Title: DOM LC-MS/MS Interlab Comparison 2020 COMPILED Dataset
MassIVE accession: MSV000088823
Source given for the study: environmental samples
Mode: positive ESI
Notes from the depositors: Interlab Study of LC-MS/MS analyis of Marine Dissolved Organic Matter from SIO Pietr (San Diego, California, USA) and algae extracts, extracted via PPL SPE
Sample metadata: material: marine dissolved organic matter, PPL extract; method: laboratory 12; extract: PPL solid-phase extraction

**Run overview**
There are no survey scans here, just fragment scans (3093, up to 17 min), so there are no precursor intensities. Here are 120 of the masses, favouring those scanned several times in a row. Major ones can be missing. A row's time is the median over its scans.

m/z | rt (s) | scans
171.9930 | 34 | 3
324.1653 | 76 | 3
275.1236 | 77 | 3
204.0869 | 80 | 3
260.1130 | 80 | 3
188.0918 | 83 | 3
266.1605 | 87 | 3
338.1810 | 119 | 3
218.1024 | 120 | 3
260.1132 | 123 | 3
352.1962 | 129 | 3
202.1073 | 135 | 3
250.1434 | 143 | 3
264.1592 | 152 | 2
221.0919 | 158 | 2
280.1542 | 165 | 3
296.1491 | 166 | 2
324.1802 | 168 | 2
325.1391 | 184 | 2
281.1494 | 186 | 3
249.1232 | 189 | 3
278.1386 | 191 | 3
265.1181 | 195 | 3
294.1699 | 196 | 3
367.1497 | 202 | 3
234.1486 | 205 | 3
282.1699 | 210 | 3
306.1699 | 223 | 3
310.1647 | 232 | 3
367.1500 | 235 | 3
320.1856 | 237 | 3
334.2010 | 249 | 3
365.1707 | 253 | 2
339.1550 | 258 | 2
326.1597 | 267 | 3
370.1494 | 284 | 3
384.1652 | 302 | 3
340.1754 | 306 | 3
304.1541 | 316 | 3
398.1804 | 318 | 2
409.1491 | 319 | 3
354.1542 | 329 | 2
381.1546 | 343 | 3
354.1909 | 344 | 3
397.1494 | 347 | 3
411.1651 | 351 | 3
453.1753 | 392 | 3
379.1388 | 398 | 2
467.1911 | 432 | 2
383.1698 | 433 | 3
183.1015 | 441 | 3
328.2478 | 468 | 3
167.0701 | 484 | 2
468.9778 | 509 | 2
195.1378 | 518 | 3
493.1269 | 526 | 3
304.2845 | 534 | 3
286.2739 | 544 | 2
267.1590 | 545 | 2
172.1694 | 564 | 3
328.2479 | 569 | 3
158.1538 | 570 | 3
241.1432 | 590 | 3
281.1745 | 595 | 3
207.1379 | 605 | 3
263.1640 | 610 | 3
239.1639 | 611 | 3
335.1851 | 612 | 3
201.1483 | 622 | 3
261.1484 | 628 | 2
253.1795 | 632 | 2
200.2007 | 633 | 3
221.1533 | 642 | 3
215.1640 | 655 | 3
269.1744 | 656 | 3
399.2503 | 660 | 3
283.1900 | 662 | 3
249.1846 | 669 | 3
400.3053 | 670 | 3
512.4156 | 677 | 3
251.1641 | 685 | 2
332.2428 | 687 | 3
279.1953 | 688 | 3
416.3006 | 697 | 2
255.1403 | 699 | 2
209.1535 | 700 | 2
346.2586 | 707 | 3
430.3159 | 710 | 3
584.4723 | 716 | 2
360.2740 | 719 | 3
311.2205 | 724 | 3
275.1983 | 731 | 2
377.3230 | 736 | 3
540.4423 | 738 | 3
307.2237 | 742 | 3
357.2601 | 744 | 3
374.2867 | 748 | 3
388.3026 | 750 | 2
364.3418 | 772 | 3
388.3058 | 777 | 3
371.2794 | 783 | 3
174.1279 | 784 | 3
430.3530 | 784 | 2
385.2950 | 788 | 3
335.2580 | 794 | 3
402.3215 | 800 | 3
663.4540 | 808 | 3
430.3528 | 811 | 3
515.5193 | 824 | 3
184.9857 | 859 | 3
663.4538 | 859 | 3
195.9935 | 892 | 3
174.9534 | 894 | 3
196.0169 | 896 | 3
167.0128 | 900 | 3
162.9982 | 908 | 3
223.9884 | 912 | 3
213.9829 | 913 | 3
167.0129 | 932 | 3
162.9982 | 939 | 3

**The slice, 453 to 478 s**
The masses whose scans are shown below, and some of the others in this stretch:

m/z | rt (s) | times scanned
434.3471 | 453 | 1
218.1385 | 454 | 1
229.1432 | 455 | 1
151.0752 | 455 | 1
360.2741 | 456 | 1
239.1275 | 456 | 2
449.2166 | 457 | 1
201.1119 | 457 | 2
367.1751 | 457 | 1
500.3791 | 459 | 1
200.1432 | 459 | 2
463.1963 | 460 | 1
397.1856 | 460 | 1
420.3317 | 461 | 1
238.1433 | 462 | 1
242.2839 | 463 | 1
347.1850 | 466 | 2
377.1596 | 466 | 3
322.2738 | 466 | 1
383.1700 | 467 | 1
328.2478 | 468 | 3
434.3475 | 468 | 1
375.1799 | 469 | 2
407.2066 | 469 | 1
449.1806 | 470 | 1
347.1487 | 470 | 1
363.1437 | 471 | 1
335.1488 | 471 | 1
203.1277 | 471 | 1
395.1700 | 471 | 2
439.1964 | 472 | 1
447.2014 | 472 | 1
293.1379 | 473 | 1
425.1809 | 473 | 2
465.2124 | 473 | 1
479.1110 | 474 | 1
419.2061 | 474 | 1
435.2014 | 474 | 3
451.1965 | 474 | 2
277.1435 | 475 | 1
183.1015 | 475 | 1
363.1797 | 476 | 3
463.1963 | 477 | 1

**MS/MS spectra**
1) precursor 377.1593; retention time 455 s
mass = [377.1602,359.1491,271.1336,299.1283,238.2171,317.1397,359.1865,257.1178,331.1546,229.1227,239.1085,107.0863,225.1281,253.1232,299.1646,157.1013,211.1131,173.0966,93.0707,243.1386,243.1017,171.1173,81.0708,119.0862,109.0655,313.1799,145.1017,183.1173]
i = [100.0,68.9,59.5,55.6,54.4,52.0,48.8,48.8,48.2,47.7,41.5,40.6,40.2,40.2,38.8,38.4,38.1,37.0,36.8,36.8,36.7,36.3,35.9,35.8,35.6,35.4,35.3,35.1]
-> C20H25O7+; most likely C20H24O7 as [M+H]+. No structure assigned. Estimated probability 0.71.
Assigned peaks: 377.1602: C20H25O7+ (precursor); 331.1546: C19H23O5+ loss of CH2O2; 317.1397: C18H21O5+ loss of C2H4O2; 299.1646: C19H23O3+ loss of CH2O4; 299.1283: C18H19O4+ loss of C2H6O3; 271.1336: C17H19O3+; 257.1178: C16H17O3+; 253.1232: C17H17O2+; 243.1386: C16H19O2+; 243.1017: C15H15O3+; 239.1085: C16H15O2+; 229.1227: C15H17O2+; 225.1281: C16H17O+; 211.1131: C15H15O+; 183.1173: C14H15+; 173.0966: C12H13O+; 171.1173: C13H15+; 157.1013: C12H13+; 119.0862: C9H11+; 109.0655: C7H9O+; 107.0863: C8H11+; 93.0707: C7H9+; 81.0708: C6H9+

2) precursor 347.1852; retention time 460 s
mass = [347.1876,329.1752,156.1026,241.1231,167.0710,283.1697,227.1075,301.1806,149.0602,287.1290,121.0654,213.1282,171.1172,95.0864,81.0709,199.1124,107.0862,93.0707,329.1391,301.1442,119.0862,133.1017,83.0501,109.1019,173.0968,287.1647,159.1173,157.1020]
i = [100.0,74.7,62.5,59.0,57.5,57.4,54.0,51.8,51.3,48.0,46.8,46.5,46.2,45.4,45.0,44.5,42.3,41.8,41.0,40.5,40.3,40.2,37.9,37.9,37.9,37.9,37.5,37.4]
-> Ion formula C20H27O5+; adduct and structure open. Estimated probability 0.99.
Assigned peaks: 347.1876: C20H27O5+ (precursor); 329.1752: C20H25O4+ loss of H2O; 301.1806: C19H25O3+ loss of CH2O2; 301.1442: C18H21O4+ loss of C2H6O; 287.1647: C18H23O3+ loss of C2H4O2; 287.1290: C17H19O4+ loss of C3H8O; 283.1697: C19H23O2+ loss of CH2O2 + H2O; 241.1231: C16H17O2+; 227.1075: C15H15O2+; 213.1282: C15H17O+; 199.1124: C14H15O+; 173.0968: C12H13O+; 171.1172: C13H15+; 167.0710: C9H11O3+; 159.1173: C12H15+; 157.1020: C12H13+; 149.0602: C9H9O2+; 121.0654: C8H9O+; 119.0862: C9H11+; 109.1019: C8H13+; 107.0862: C8H11+; 95.0864: C7H11+; 93.0707: C7H9+; 83.0501: C5H7O+; 81.0709: C6H9+

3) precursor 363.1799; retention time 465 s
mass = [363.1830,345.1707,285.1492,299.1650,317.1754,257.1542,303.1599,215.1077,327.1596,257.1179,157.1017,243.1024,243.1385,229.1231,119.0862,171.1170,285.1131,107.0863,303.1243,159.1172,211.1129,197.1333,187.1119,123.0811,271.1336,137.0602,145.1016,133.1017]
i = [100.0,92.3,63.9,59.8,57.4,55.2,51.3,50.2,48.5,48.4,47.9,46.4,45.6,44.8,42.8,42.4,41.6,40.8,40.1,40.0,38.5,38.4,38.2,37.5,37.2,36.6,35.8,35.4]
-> C20H27O6+; most likely C20H26O6 as [M+H]+. No structure assigned. Estimated probability 0.91.
Assigned peaks: 363.1830: C20H27O6+ (precursor); 345.1707: C20H25O5+ loss of H2O; 327.1596: C20H23O4+ loss of 2 H2O; 317.1754: C19H25O4+ loss of CH2O2; 303.1599: C18H23O4+ loss of C2H4O2; 303.1243: C17H19O5+ loss of C3H8O; 299.1650: C19H23O3+ loss of CH2O2 + H2O; 285.1492: C18H21O3+ loss of C2H6O3; 285.1131: C17H17O4+; 271.1336: C17H19O3+ loss of C3H8O3; 257.1542: C17H21O2+; 257.1179: C16H17O3+; 243.1385: C16H19O2+; 243.1024: C15H15O3+; 229.1231: C15H17O2+; 215.1077: C14H15O2+; 211.1129: C15H15O+; 197.1333: C15H17+; 187.1119: C13H15O+; 171.1170: C13H15+; 159.1172: C12H15+; 157.1017: C12H13+; 137.0602: C8H9O2+; 119.0862: C9H11+; 107.0863: C8H11+

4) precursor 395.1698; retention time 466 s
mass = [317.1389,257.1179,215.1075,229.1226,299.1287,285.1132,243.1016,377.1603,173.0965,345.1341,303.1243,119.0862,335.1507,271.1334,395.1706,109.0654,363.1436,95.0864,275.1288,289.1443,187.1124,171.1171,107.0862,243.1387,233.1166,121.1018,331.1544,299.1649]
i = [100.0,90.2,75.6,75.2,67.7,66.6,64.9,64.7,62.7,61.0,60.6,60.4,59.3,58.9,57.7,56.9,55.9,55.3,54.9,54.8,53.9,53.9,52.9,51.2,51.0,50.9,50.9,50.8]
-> C20H27O8+; most likely C20H26O8 as [M+H]+. No structure assigned. Estimated probability 0.95.
Assigned peaks: 395.1706: C20H27O8+ (precursor); 377.1603: C20H25O7+ loss of H2O; 345.1341: C19H21O6+; 335.1507: C18H23O6+ loss of C2H4O2; 331.1544: C19H23O5+ loss of CH2O2 + H2O; 317.1389: C18H21O5+ loss of C2H6O3; 303.1243: C17H19O5+ loss of C3H8O3; 299.1649: C19H23O3+ loss of CH4O5; 299.1287: C18H19O4+; 289.1443: C17H21O4+; 285.1132: C17H17O4+; 275.1288: C16H19O4+; 271.1334: C17H19O3+; 257.1179: C16H17O3+; 243.1387: C16H19O2+; 229.1226: C15H17O2+; 215.1075: C14H15O2+; 187.1124: C13H15O+; 173.0965: C12H13O+; 171.1171: C13H15+; 119.0862: C9H11+; 109.0654: C7H9O+; 107.0862: C8H11+; 95.0864: C7H11+

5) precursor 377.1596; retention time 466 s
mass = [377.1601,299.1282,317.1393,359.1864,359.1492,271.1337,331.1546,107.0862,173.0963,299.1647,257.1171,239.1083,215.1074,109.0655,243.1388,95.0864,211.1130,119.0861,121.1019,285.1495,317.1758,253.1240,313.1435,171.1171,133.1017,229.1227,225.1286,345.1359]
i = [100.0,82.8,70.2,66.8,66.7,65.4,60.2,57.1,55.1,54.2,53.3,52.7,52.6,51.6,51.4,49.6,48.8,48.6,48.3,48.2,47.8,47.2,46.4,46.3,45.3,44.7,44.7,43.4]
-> Ion formula C20H25O7+; adduct and structure open. Estimated probability 0.96.
Assigned peaks: 377.1601: C20H25O7+ (precursor); 359.1492: C20H23O6+ loss of H2O; 345.1359: C19H21O6+ loss of CH4O; 331.1546: C19H23O5+ loss of CH2O2; 317.1393: C18H21O5+ loss of C2H4O2; 299.1647: C19H23O3+ loss of CH2O4; 299.1282: C18H19O4+ loss of C2H6O3; 285.1495: C18H21O3+ loss of C2H4O4; 271.1337: C17H19O3+; 253.1240: C17H17O2+; 243.1388: C16H19O2+; 239.1083: C16H15O2+; 229.1227: C15H17O2+; 225.1286: C16H17O+; 215.1074: C14H15O2+; 211.1130: C15H15O+; 173.0963: C12H13O+; 171.1171: C13H15+; 119.0861: C9H11+; 109.0655: C7H9O+; 107.0862: C8H11+; 95.0864: C7H11+

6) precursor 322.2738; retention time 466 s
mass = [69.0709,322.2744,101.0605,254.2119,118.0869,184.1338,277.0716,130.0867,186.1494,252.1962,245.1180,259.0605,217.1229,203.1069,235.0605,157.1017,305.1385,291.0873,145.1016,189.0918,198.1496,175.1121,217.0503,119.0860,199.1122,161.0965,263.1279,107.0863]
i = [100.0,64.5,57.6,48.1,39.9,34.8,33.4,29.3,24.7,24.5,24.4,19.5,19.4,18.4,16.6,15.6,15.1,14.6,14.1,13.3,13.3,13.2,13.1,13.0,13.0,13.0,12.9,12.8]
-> Ion formula C20H36NO2+; adduct and structure open. Estimated probability 0.99.
Assigned peaks: 322.2744: C20H36NO2+ (precursor); 254.2119: C15H28NO2+ loss of C5H8; 252.1962: C15H26NO2+ loss of C5H10; 198.1496: C11H20NO2+; 186.1494: C10H20NO2+; 184.1338: C10H18NO2+; 175.1121: C12H15O+; 161.0965: C11H13O+; 157.1017: C12H13+; 130.0867: C6H12NO2+; 119.0860: C9H11+; 118.0869: C5H12NO2+; 107.0863: C8H11+; 101.0605: C5H9O2+; 69.0709: C5H9+

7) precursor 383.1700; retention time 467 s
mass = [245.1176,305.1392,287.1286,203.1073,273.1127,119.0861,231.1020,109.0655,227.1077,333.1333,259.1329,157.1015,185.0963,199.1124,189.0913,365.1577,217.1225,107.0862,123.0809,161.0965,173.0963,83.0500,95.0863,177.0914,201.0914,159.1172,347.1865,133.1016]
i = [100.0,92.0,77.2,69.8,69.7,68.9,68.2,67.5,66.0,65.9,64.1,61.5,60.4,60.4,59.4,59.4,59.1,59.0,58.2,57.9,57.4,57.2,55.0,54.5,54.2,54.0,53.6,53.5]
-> C19H27O8+; most likely C19H26O8 as [M+H]+. No structure assigned. Estimated probability 0.89.
Assigned peaks: 305.1392: C17H21O5+ loss of C2H6O3; 287.1286: C17H19O4+; 273.1127: C16H17O4+; 245.1176: C15H17O3+; 231.1020: C14H15O3+; 217.1225: C14H17O2+; 203.1073: C13H15O2+; 201.0914: C13H13O2+; 199.1124: C14H15O+; 189.0913: C12H13O2+; 185.0963: C13H13O+; 177.0914: C11H13O2+; 173.0963: C12H13O+; 161.0965: C11H13O+; 159.1172: C12H15+; 157.1015: C12H13+; 119.0861: C9H11+; 109.0655: C7H9O+; 107.0862: C8H11+; 95.0863: C7H11+; 83.0500: C5H7O+

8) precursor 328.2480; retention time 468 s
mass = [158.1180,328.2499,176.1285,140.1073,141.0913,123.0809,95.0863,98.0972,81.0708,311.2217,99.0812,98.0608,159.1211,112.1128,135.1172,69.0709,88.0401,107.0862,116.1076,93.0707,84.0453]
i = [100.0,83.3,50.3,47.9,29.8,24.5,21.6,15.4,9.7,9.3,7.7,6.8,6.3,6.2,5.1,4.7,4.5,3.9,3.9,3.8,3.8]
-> [M+H]+ of C18H33NO4; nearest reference CC(C)CC1NC(=O)CCCCCCCC(C)OC(=O)CC1O, or a close isomer.
Assigned peaks: 328.2499: C18H34NO4+ (precursor); 176.1285: C8H18NO3+; 158.1180: C8H16NO2+; 140.1073: C8H14NO+; 135.1172: C10H15+; 116.1076: C6H14NO+; 112.1128: C7H14N+; 107.0862: C8H11+

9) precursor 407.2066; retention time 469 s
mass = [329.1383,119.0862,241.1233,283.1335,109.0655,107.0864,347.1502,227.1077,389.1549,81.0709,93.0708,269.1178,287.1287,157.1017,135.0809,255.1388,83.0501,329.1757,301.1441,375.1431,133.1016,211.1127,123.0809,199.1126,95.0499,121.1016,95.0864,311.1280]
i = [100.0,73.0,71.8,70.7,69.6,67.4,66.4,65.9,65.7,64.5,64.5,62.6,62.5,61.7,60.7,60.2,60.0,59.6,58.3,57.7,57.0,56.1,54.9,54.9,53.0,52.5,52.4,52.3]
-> C22H31O7+; most likely C22H30O7 as [M+H]+. No structure assigned. Estimated probability 0.89.
Assigned peaks: 347.1502: C19H23O6+ loss of C3H8O; 329.1757: C20H25O4+ loss of C2H6O3; 311.1280: C19H19O4+; 301.1441: C18H21O4+; 287.1287: C17H19O4+; 255.1388: C17H19O2+; 241.1233: C16H17O2+; 227.1077: C15H15O2+; 211.1127: C15H15O+; 199.1126: C14H15O+; 157.1017: C12H13+; 119.0862: C9H11+; 109.0655: C7H9O+; 107.0864: C8H11+; 95.0864: C7H11+; 95.0499: C6H7O+; 93.0708: C7H9+; 83.0501: C5H7O+; 81.0709: C6H9+

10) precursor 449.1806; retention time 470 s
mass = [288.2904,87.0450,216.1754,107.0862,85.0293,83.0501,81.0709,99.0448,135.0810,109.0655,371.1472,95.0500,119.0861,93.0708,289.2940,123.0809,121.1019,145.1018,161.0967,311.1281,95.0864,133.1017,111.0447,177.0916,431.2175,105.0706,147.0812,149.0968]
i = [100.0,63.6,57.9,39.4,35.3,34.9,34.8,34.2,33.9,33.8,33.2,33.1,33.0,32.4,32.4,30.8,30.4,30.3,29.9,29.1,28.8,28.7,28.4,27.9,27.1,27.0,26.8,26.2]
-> Tentative composition C23H29O9+. This ion alone may not settle the call. Estimated probability 0.83.
Assigned peaks: 311.1281: C19H19O4+; 177.0916: C11H13O2+; 161.0967: C11H13O+; 149.0968: C10H13O+; 147.0812: C10H11O+; 119.0861: C9H11+; 111.0447: C6H7O2+; 109.0655: C7H9O+; 107.0862: C8H11+; 105.0706: C8H9+; 99.0448: C5H7O2+; 95.0864: C7H11+; 95.0500: C6H7O+; 93.0708: C7H9+; 87.0450: C4H7O2+; 85.0293: C4H5O2+; 83.0501: C5H7O+; 81.0709: C6H9+

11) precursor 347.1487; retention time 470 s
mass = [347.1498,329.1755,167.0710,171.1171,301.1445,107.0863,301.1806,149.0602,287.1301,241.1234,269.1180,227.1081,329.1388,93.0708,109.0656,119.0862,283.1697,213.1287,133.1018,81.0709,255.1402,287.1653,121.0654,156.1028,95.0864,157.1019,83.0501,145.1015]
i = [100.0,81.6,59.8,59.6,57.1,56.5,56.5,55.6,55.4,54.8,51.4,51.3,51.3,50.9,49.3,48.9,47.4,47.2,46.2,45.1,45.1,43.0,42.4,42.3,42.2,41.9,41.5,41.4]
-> C19H23O6+; most likely C19H22O6 as [M+H]+. No structure assigned. Estimated probability 0.83.
Structure candidates for C19H22O6 [M+H]+, most likely first: Gibberellin A94, C=C1CC23CC1CCC2C12OC(=O)C(C)(C4OC4C1O)C2C3C(=O)O (4%); Hallolactone A, CC(C)c1oc(=O)cc2c1CC1OC(=O)C3(C)C(O)C4OC4C2(C)C13 (3%); CC12C(=O)OC3CC4C5=C(CCC4C4(CCC1(O)OC4)C32)C(=O)CO5 (3%); not listed (90%)
Assigned peaks: 347.1498: C19H23O6+ (precursor); 329.1388: C19H21O5+ loss of H2O; 301.1445: C18H21O4+ loss of CH2O2; 287.1301: C17H19O4+ loss of C2H4O2; 269.1180: C17H17O3+ loss of C2H6O3; 255.1402: C17H19O2+ loss of C2H4O4; 241.1234: C16H17O2+; 227.1081: C15H15O2+; 213.1287: C15H17O+; 171.1171: C13H15+; 167.0710: C9H11O3+; 157.1019: C12H13+; 149.0602: C9H9O2+; 121.0654: C8H9O+; 119.0862: C9H11+; 109.0656: C7H9O+; 107.0863: C8H11+; 95.0864: C7H11+; 93.0708: C7H9+; 83.0501: C5H7O+; 81.0709: C6H9+

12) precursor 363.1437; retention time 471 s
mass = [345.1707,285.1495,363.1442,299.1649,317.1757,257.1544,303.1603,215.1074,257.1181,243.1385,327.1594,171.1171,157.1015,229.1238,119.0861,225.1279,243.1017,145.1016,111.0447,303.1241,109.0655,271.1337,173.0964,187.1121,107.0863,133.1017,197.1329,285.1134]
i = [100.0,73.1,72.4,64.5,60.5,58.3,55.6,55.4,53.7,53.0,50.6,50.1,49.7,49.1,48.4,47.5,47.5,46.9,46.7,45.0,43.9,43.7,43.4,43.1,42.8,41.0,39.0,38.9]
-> C19H23O7+; most likely C19H22O7 as [M+H]+. No structure assigned. Estimated probability 0.87.
Structure candidates for C19H22O7 [M+H]+, most likely first: Nagilactone C, CC(C)c1oc(=O)cc2c1C(O)C1OC(=O)C3(C)C(O)C4OC4C2(C)C13 (7%); CC1C(=O)OC2CC34C5OC(=O)C3(OC3OC(=O)C(C)C34C(C)C5C)C21 (4%); not listed (89%)
Assigned peaks: 363.1442: C19H23O7+ (precursor); 303.1241: C17H19O5+ loss of C2H4O2; 285.1495: C18H21O3+ loss of CH2O4; 285.1134: C17H17O4+ loss of C2H6O3; 271.1337: C17H19O3+ loss of C2H4O4; 257.1544: C17H21O2+; 257.1181: C16H17O3+; 243.1385: C16H19O2+; 229.1238: C15H17O2+; 225.1279: C16H17O+; 215.1074: C14H15O2+; 197.1329: C15H17+; 187.1121: C13H15O+; 173.0964: C12H13O+; 171.1171: C13H15+; 157.1015: C12H13+; 119.0861: C9H11+; 111.0447: C6H7O2+; 109.0655: C7H9O+; 107.0863: C8H11+

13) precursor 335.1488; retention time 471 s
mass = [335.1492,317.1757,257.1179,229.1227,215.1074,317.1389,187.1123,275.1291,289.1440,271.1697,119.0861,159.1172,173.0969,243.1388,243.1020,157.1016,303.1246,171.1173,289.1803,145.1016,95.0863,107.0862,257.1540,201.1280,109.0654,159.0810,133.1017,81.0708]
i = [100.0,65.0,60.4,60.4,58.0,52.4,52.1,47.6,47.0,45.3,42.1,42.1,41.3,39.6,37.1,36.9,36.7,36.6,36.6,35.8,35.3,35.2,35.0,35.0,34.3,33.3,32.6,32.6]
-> Ion formula C18H23O6+; adduct and structure open. Estimated probability 1.00.
Assigned peaks: 335.1492: C18H23O6+ (precursor); 317.1389: C18H21O5+ loss of H2O; 303.1246: C17H19O5+ loss of CH4O; 289.1440: C17H21O4+ loss of CH2O2; 275.1291: C16H19O4+ loss of C2H4O2; 257.1540: C17H21O2+ loss of CH2O4; 257.1179: C16H17O3+ loss of C2H6O3; 243.1388: C16H19O2+ loss of C2H4O4; 243.1020: C15H15O3+ loss of C3H8O3; 229.1227: C15H17O2+; 215.1074: C14H15O2+; 201.1280: C14H17O+; 187.1123: C13H15O+; 173.0969: C12H13O+; 171.1173: C13H15+; 159.1172: C12H15+; 159.0810: C11H11O+; 157.1016: C12H13+; 119.0861: C9H11+; 109.0654: C7H9O+; 107.0862: C8H11+; 95.0863: C7H11+; 81.0708: C6H9+

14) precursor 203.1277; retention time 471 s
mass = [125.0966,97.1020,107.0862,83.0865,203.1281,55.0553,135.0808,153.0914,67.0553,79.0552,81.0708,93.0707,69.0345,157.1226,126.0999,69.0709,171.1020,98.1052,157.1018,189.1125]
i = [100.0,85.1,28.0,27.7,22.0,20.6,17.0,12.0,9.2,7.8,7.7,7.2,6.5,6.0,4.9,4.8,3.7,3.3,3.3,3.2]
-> Tentatively COC(=O)CCCCCCCC(=O)O or a related isomer (C10H18O4, [M+H]+). Estimated probability 0.52.
Structure candidates for C10H18O4 [M+H]+, most likely first: COC(=O)CCCCCCCC(=O)O (39%); Sebacic acid, O=C(O)CCCCCCCCC(=O)O (9%); not listed (52%)
Assigned peaks: 203.1281: C10H19O4+ (precursor); 157.1226: C9H17O2+ loss of CH2O2; 153.0914: C9H13O2+; 125.0966: C8H13O+ loss of C2H6O3; 107.0862: C8H11+; 97.1020: C7H13+; 93.0707: C7H9+; 83.0865: C6H11+; 81.0708: C6H9+; 79.0552: C6H7+; 69.0709: C5H9+; 69.0345: C4H5O+; 67.0553: C5H7+; 55.0553: C4H7+

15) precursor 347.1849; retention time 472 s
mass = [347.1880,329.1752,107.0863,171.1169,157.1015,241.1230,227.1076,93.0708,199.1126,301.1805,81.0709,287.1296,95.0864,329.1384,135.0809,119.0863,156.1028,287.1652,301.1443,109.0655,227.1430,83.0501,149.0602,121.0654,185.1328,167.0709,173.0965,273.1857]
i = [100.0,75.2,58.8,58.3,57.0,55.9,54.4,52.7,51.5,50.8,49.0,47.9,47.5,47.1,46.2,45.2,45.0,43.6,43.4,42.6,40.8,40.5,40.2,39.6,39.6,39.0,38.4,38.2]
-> Ion formula C20H27O5+; adduct and structure open. Estimated probability 0.99.
Assigned peaks: 347.1880: C20H27O5+ (precursor); 329.1752: C20H25O4+ loss of H2O; 301.1805: C19H25O3+ loss of CH2O2; 301.1443: C18H21O4+ loss of C2H6O; 287.1652: C18H23O3+ loss of C2H4O2; 287.1296: C17H19O4+ loss of C3H8O; 273.1857: C18H25O2+ loss of C2H2O3; 241.1230: C16H17O2+; 227.1076: C15H15O2+; 199.1126: C14H15O+; 185.1328: C14H17+; 173.0965: C12H13O+; 171.1169: C13H15+; 167.0709: C9H11O3+; 157.1015: C12H13+; 149.0602: C9H9O2+; 121.0654: C8H9O+; 119.0863: C9H11+; 109.0655: C7H9O+; 107.0863: C8H11+; 95.0864: C7H11+; 93.0708: C7H9+; 83.0501: C5H7O+; 81.0709: C6H9+

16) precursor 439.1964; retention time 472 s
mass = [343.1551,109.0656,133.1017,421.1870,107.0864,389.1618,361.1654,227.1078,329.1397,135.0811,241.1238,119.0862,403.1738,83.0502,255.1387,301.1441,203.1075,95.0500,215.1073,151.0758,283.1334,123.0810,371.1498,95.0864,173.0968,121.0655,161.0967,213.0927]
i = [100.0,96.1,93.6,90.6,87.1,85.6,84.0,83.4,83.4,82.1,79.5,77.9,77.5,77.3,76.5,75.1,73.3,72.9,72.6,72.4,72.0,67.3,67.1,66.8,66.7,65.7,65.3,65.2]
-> Ion formula C22H31O9+; adduct and structure open. Estimated probability 1.00.
Assigned peaks: 421.1870: C22H29O8+ loss of H2O; 389.1618: C21H25O7+; 371.1498: C21H23O6+; 361.1654: C20H25O6+ loss of C2H6O3; 343.1551: C20H23O5+; 329.1397: C19H21O5+; 301.1441: C18H21O4+; 255.1387: C17H19O2+; 241.1238: C16H17O2+; 227.1078: C15H15O2+; 215.1073: C14H15O2+; 213.0927: C14H13O2+; 203.1075: C13H15O2+; 173.0968: C12H13O+; 161.0967: C11H13O+; 151.0758: C9H11O2+; 121.0655: C8H9O+; 119.0862: C9H11+; 109.0656: C7H9O+; 107.0864: C8H11+; 95.0864: C7H11+; 95.0500: C6H7O+; 83.0502: C5H7O+

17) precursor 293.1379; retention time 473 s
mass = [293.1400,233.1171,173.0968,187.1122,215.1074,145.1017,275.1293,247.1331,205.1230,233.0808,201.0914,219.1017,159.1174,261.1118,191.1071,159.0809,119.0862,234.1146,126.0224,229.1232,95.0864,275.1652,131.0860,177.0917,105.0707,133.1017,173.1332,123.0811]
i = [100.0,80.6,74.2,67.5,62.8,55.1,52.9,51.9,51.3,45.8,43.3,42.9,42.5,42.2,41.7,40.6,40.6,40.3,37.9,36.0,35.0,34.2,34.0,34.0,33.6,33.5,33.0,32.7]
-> Ion formula C16H21O5+; adduct and structure open. Estimated probability 1.00.
Assigned peaks: 293.1400: C16H21O5+ (precursor); 275.1293: C16H19O4+ loss of H2O; 247.1331: C15H19O3+ loss of CH2O2; 229.1232: C15H17O2+ loss of CH2O2 + H2O; 219.1017: C13H15O3+ loss of C3H6O2; 215.1074: C14H15O2+ loss of C2H6O3; 205.1230: C13H17O2+ loss of C3H4O3; 201.0914: C13H13O2+ loss of C3H8O3; 191.1071: C12H15O2+; 187.1122: C13H15O+; 177.0917: C11H13O2+; 173.1332: C13H17+; 173.0968: C12H13O+; 159.1174: C12H15+; 159.0809: C11H11O+; 131.0860: C10H11+; 119.0862: C9H11+; 105.0707: C8H9+; 95.0864: C7H11+

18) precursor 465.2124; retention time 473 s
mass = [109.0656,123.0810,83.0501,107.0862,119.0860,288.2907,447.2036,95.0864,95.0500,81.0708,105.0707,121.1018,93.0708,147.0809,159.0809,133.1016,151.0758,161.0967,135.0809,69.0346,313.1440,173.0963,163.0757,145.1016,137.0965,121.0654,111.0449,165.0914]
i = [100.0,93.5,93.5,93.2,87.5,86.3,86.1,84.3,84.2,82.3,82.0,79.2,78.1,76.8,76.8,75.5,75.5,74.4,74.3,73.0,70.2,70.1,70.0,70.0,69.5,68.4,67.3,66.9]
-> C24H33O9+; most likely C24H32O9 as [M+H]+. No structure assigned. Estimated probability 0.87.
Assigned peaks: 447.2036: C24H31O8+ loss of H2O; 313.1440: C19H21O4+; 173.0963: C12H13O+; 165.0914: C10H13O2+; 163.0757: C10H11O2+; 161.0967: C11H13O+; 159.0809: C11H11O+; 151.0758: C9H11O2+; 147.0809: C10H11O+; 137.0965: C9H13O+; 121.0654: C8H9O+; 119.0860: C9H11+; 111.0449: C6H7O2+; 109.0656: C7H9O+; 107.0862: C8H11+; 105.0707: C8H9+; 95.0864: C7H11+; 95.0500: C6H7O+; 93.0708: C7H9+; 83.0501: C5H7O+; 81.0708: C6H9+; 69.0346: C4H5O+

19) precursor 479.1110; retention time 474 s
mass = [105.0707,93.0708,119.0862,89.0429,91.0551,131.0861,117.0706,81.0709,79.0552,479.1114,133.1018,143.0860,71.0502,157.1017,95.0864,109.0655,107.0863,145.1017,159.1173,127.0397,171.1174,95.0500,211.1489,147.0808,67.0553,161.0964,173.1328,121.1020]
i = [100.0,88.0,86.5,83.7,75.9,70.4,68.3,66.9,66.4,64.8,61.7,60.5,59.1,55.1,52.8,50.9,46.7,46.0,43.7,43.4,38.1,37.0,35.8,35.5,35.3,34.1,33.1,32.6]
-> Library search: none. Ranked ion formulas (unconfirmed): C21H23N2O9S+, score 0.31; C29H19O7+, score 0.14. Low-mass fragments fit 173.1328 C13H17+, 171.1174 C13H15+, 159.1173 C12H15+, 157.1017 C12H13+, 143.0860 C11H11+, 131.0861 C10H11+, 127.0397 C6H7O3+, 119.0862 C9H11+, 117.0706 C9H9+, 109.0655 C7H9O+, 107.0863 C8H11+, 105.0707 C8H9+, 95.0864 C7H11+, 95.0500 C6H7O+, 93.0708 C7H9+, 91.0551 C7H7+, 81.0709 C6H9+, 79.0552 C6H7+. Often a marker: 91.0551 (benzyl or tropylium); isomers are possible.

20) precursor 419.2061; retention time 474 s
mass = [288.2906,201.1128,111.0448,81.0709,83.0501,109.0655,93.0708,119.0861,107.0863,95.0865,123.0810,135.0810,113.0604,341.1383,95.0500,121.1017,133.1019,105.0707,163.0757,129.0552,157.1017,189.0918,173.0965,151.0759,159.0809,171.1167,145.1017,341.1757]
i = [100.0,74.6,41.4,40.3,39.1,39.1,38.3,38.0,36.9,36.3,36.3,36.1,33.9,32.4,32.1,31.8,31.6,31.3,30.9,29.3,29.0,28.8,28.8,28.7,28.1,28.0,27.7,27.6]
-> C23H31O7+; most likely C23H30O7 as [M+H]+. No structure assigned. Estimated probability 0.82.
Assigned peaks: 341.1757: C21H25O4+ loss of C2H6O3; 201.1128: C10H17O4+; 189.0918: C12H13O2+; 173.0965: C12H13O+; 171.1167: C13H15+; 163.0757: C10H11O2+; 159.0809: C11H11O+; 157.1017: C12H13+; 151.0759: C9H11O2+; 129.0552: C6H9O3+; 119.0861: C9H11+; 113.0604: C6H9O2+; 111.0448: C6H7O2+; 109.0655: C7H9O+; 107.0863: C8H11+; 105.0707: C8H9+; 95.0865: C7H11+; 95.0500: C6H7O+; 93.0708: C7H9+; 83.0501: C5H7O+; 81.0709: C6H9+

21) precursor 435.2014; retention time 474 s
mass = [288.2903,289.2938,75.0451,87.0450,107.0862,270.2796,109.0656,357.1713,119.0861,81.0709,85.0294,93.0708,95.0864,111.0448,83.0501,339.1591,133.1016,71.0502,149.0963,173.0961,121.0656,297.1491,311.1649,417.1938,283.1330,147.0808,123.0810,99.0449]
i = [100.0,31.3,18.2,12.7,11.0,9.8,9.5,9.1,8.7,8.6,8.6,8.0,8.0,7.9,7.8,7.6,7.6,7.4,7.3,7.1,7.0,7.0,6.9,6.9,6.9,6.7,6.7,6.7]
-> C23H31O8+; most likely C23H30O8 as [M+H]+. No structure assigned. Much of the strong signal is not assigned to this ion.

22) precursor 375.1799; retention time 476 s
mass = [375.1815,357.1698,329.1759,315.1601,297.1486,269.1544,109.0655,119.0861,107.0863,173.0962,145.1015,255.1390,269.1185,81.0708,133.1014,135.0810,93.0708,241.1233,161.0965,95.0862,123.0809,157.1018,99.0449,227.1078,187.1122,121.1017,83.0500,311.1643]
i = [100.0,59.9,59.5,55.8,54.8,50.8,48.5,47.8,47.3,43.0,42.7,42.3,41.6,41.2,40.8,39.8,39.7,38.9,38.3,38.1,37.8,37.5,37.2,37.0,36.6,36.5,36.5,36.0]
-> C21H27O6+; most likely C21H26O6 as [M+H]+. No structure assigned. Estimated probability 0.82.
Assigned peaks: 375.1815: C21H27O6+ (precursor); 329.1759: C20H25O4+ loss of CH2O2; 315.1601: C19H23O4+ loss of C2H4O2; 269.1544: C18H21O2+; 269.1185: C17H17O3+; 255.1390: C17H19O2+; 241.1233: C16H17O2+; 227.1078: C15H15O2+; 187.1122: C13H15O+; 173.0962: C12H13O+; 161.0965: C11H13O+; 157.1018: C12H13+; 119.0861: C9H11+; 109.0655: C7H9O+; 107.0863: C8H11+; 99.0449: C5H7O2+; 95.0862: C7H11+; 93.0708: C7H9+; 83.0500: C5H7O+; 81.0708: C6H9+

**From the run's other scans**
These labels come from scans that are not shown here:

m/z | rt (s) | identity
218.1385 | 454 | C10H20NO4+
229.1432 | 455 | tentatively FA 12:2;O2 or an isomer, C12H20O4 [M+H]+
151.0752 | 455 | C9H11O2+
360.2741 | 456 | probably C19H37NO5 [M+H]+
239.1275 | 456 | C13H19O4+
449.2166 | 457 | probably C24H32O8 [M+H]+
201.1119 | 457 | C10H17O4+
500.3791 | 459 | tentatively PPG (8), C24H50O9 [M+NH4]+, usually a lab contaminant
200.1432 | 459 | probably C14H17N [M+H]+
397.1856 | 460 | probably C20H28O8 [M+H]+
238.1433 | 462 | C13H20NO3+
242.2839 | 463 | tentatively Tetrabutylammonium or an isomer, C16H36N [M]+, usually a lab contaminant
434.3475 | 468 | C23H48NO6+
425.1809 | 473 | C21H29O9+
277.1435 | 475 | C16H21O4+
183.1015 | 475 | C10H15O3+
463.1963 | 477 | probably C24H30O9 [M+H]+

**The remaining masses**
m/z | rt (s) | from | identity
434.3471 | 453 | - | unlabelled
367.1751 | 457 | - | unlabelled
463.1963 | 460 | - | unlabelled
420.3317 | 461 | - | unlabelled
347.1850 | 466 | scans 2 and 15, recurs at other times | C20H27O5+ (perhaps background, or a peak's tail)
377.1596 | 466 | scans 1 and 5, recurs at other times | probably C20H24O7 [M+H]+ (perhaps background, or a peak's tail)
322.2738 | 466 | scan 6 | C20H36NO2+
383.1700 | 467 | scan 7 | probably C19H26O8 [M+H]+
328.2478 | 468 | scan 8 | tentatively CC(C)CC1NC(=O)CCCCCCCC(C)OC(=O)CC1O or an isomer, C18H33NO4 [M+H]+
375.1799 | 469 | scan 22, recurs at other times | probably C21H26O6 [M+H]+ (perhaps background, or a peak's tail)
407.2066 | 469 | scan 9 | probably C22H30O7 [M+H]+
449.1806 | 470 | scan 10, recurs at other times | tentatively C23H29O9+ (perhaps background, or a peak's tail)
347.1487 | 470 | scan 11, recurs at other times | probably C19H22O6 [M+H]+ (perhaps background, or a peak's tail)
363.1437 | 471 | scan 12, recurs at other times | probably C19H22O7 [M+H]+ (perhaps background, or a peak's tail)
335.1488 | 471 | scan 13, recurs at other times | C18H23O6+ (perhaps background, or a peak's tail)
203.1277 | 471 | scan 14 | tentatively COC(=O)CCCCCCCC(=O)O or an isomer, C10H18O4 [M+H]+
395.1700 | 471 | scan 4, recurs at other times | probably C20H26O8 [M+H]+ (perhaps background, or a peak's tail)
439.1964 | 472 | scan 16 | C22H31O9+
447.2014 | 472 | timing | probably [M+H-H2O]+ of the molecule that gives 465.2124 (C24H32O9)
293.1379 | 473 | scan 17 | C16H21O5+
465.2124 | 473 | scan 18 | probably C24H32O9 [M+H]+
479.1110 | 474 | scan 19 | unlabelled
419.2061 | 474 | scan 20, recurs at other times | probably C23H30O7 [M+H]+ (perhaps background, or a peak's tail)
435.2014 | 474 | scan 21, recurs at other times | probably C23H30O8 [M+H]+ (the spectrum may be mixed) (perhaps background, or a peak's tail)
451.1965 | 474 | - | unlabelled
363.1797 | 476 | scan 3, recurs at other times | probably C20H26O6 [M+H]+ (perhaps background, or a peak's tail)

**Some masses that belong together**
- At 473 s, 2 masses probably come from one molecule, C24H32O9: 465.2124 [M+H]+ and 447.2014 [M+H-H2O]+.